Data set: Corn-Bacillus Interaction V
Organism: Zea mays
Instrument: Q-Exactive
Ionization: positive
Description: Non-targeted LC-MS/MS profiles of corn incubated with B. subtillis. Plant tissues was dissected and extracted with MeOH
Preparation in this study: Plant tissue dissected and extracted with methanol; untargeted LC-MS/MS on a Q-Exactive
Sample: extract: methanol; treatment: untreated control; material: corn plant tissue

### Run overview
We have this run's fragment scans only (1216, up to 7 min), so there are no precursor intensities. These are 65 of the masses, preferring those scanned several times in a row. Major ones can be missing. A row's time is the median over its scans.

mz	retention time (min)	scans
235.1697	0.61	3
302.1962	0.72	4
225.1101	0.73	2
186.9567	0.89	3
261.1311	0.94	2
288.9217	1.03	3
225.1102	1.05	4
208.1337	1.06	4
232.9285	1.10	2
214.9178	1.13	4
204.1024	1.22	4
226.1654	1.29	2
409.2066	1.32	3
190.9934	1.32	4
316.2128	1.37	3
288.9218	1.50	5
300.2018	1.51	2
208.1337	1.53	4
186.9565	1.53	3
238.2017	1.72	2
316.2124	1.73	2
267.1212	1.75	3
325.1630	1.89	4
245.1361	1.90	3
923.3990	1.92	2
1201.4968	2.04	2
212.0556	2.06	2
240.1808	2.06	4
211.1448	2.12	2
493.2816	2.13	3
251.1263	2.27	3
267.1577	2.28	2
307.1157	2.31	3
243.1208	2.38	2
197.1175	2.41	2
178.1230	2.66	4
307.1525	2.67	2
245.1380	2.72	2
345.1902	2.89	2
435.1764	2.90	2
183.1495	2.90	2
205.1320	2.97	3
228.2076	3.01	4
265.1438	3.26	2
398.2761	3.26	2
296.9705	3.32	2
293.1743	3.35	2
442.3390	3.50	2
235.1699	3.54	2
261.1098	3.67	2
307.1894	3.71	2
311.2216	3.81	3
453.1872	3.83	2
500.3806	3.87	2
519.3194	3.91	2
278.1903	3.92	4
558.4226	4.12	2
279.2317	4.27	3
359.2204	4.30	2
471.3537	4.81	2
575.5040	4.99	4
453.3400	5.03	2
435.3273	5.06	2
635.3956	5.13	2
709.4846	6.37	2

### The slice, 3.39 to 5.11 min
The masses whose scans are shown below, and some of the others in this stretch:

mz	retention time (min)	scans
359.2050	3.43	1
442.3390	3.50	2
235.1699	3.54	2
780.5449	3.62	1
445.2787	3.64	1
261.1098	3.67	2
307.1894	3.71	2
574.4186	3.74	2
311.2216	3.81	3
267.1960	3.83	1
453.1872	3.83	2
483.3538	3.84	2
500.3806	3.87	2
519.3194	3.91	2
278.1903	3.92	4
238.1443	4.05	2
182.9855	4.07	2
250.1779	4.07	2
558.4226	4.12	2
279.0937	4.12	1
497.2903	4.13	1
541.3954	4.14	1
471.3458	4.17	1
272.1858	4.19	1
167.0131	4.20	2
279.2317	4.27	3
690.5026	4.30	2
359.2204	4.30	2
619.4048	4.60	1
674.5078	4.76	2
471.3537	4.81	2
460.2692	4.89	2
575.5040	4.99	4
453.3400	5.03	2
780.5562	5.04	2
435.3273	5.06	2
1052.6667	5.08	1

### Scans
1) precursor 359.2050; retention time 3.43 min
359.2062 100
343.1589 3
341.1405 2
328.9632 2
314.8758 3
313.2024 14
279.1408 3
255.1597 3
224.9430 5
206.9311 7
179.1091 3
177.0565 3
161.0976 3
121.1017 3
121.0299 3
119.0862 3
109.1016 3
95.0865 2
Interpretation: Best ion formula, uncertain: C22H31O2S+.

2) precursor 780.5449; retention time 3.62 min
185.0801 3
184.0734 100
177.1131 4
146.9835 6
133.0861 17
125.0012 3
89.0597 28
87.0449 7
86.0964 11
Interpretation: Fragments with one fitting formula: 133.0861 C6H13O3+, 89.0597 C4H9O2+, 87.0449 C4H7O2+, 86.0964 C5H12N+. Possible markers: 133.0861 (polyethylene glycol unit), 89.0597 (polyethylene glycol unit). No confident formula. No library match.

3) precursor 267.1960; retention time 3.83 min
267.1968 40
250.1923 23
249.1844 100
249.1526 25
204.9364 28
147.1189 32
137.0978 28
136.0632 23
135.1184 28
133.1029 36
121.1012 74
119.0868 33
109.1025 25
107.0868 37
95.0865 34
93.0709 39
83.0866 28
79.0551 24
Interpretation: The ion is C16H27O3+. A better scan would help confirm this.

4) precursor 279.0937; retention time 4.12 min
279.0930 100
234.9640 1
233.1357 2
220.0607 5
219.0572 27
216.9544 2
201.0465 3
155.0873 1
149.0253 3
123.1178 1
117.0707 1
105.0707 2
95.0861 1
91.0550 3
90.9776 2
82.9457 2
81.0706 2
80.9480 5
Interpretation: Best ion formula, uncertain: C18H16OP+.

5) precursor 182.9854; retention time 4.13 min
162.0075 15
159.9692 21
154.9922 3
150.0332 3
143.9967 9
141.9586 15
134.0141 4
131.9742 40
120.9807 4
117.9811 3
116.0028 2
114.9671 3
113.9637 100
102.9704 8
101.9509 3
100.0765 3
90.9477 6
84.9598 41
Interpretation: Reads as inorganic or metal-containing ion.

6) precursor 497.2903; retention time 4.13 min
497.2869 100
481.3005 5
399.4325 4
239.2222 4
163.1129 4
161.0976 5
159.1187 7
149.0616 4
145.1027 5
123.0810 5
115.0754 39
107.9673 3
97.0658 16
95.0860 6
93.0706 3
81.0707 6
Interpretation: Best ion formula, uncertain: C30H41O6+.
Possible structures for C30H40O6 [M+H]+ (probability): 0.13 C=C1CC(=O)CC2CC(OC(=O)C=CCC3C=CCC(CC(C)C1)O3)C(C=CC1CC(C)=CCO1)O2 | 0.87 something else
Annotated peaks: 497.2869 = precursor | 123.0810 = C8H11O+ | 115.0754 = C6H11O2+ | 97.0658 = C6H9O+ | 95.0860 = C7H11+ | 93.0706 = C7H9+ | 81.0707 = C6H9+

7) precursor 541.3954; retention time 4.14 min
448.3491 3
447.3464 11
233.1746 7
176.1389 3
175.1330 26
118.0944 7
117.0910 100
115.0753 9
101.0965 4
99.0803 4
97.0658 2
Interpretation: Tentatively PPG (9), CC(O)COC(C)COC(C)COC(C)COC(C)COC(C)COC(C)COC(C)COC(C)CO (C27H56O10, [M+H]+). Class: Organooxygen compounds.
Possible structures for C27H56O10 [M+H]+ (probability): 0.67 PPG (9), CC(O)COC(C)COC(C)COC(C)COC(C)COC(C)COC(C)COC(C)COC(C)CO | 0.33 something else
Annotated peaks: 233.1746 = C12H25O4+ | 175.1330 = C9H19O3+ | 117.0910 = C6H13O2+ | 115.0753 = C6H11O2+ | 99.0803 = C6H11O+

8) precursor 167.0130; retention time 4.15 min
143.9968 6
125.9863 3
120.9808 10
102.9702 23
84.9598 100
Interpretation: Likely calcium adduct ion: CaC5H7N2O2+.

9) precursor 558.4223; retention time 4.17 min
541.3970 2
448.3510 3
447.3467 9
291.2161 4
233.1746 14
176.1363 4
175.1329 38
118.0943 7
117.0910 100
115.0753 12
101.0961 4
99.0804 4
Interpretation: Appears at about the same time as scan 7, and the two masses fit one molecule, C27H56O10, as [M+H]+ there and [M+NH4]+ here. Tentatively PPG (9), CC(O)COC(C)COC(C)COC(C)COC(C)COC(C)COC(C)COC(C)COC(C)CO (C27H56O10, [M+NH4]+). Class: Organooxygen compounds.
Possible structures for C27H56O10 [M+NH4]+ (probability): 0.67 PPG (9), CC(O)COC(C)COC(C)COC(C)COC(C)COC(C)COC(C)COC(C)COC(C)CO | 0.33 something else
Annotated peaks: 233.1746 = C12H25O4+ | 175.1329 = C9H19O3+ | 117.0910 = C6H13O2+ | 115.0753 = C6H11O2+ | 101.0961 = C6H13O+

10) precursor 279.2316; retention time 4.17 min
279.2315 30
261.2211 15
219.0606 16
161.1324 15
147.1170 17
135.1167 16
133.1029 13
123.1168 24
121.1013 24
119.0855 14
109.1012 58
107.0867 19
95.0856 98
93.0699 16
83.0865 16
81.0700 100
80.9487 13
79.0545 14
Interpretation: Likely the lipid FA 18:3 (C18H30O2, [M+H]+).
Annotated peaks: 279.2315 = precursor | 261.2211 = C18H29O+ (loss of H2O) | 161.1324 = C12H17+ | 147.1170 = C11H15+ | 135.1167 = C10H15+ | 123.1168 = C9H15+ | 121.1013 = C9H13+ | 119.0855 = C9H11+ | 109.1012 = C8H13+ | 95.0856 = C7H11+ | 93.0699 = C7H9+ | 83.0865 = C6H11+ | 81.0700 = C6H9+ | 79.0545 = C6H7+

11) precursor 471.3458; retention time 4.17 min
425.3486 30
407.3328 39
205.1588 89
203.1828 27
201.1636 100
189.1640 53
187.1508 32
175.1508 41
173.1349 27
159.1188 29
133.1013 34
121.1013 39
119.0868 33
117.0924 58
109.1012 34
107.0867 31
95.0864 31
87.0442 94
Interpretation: The ion is C30H47O4+. Class: Prenol lipids.
Annotated peaks: 407.3328 = C29H43O+ (loss of CH2O2 + H2O) | 205.1588 = C14H21O+ | 201.1636 = C15H21+ | 189.1640 = C14H21+ | 133.1013 = C10H13+ | 121.1013 = C9H13+ | 109.1012 = C8H13+ | 95.0864 = C7H11+ | 87.0442 = C4H7O2+

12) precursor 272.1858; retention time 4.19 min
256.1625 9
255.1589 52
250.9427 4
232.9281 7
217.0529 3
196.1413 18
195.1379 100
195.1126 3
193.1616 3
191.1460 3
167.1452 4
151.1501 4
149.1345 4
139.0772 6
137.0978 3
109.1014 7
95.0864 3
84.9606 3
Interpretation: C14H26NO4+; most likely C14H22O4 as [M+NH4]+. No structure assigned. A better scan would help confirm this.
Annotated peaks: 255.1589 = C14H23O4+ (loss of NH3) | 195.1379 = C12H19O2+ (loss of C2H7NO2) | 109.1014 = C8H13+

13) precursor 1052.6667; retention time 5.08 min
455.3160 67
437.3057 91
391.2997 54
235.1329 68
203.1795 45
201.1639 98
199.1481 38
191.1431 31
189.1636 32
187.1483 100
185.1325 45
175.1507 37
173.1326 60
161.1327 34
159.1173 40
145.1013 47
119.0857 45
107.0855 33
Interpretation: Likely the lipid LPC 18:3 (C26H48NO7P, [2M+NH4]+). Another ion of the same compound would help confirm this.
Annotated peaks: 235.1329 = C14H19O3+ | 203.1795 = C15H23+ | 201.1639 = C15H21+ | 191.1431 = C13H19O+ | 189.1636 = C14H21+ | 187.1483 = C14H19+ | 173.1326 = C13H17+ | 161.1327 = C12H17+ | 159.1173 = C12H15+ | 145.1013 = C11H13+ | 119.0857 = C9H11+ | 107.0855 = C8H11+

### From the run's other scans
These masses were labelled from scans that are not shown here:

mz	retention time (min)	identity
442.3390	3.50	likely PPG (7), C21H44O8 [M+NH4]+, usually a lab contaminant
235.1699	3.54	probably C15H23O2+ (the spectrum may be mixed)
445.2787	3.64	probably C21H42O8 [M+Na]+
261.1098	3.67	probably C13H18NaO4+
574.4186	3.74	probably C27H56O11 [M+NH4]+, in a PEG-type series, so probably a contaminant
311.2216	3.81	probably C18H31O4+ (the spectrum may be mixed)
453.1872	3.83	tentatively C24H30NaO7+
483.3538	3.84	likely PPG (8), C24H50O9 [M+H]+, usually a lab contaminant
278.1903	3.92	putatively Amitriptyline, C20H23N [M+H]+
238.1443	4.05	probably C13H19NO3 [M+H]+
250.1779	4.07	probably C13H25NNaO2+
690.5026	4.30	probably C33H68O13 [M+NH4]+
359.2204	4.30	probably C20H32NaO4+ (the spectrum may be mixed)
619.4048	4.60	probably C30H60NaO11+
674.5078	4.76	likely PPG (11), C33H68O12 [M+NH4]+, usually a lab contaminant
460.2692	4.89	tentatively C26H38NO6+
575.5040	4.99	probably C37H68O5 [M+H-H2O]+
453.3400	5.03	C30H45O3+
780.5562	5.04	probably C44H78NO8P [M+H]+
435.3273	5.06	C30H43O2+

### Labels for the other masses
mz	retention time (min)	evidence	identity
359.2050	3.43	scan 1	tentatively C22H31O2S+
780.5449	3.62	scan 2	unlabelled
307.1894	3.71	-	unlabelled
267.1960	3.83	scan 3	probably C16H27O3+
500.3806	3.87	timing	probably [M+NH4]+ of the molecule that gives 483.3538 (likely PPG (8)), usually a lab contaminant
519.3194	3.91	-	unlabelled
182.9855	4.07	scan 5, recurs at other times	probably an inorganic or metal-containing ion (perhaps background, or a peak's tail)
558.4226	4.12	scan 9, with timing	probably [M+NH4]+ of the molecule that gives 541.3954 (tentatively PPG (9)), usually a lab contaminant
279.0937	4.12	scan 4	tentatively C18H16OP+
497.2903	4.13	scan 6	tentatively C30H41O6+
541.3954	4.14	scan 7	tentatively PPG (9), C27H56O10 [M+H]+, usually a lab contaminant
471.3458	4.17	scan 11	C30H47O4+
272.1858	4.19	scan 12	probably C14H22O4 [M+NH4]+
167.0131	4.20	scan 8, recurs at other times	probably a calcium adduct ion (perhaps background, or a peak's tail)
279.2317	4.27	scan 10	likely FA 18:3, C18H30O2 [M+H]+
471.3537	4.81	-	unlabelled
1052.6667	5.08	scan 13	likely LPC 18:3, C26H48NO7P [2M+NH4]+

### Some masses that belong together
- At 3.84 min, 2 masses probably come from one molecule, likely PPG (8) (C24H50O9), usually a lab contaminant: 483.3538 [M+H]+ and 500.3806 [M+NH4]+.
- At 4.14 min, 2 masses probably come from one molecule, tentatively PPG (9) (C27H56O10), usually a lab contaminant: 541.3954 [M+H]+ and 558.4226 [M+NH4]+.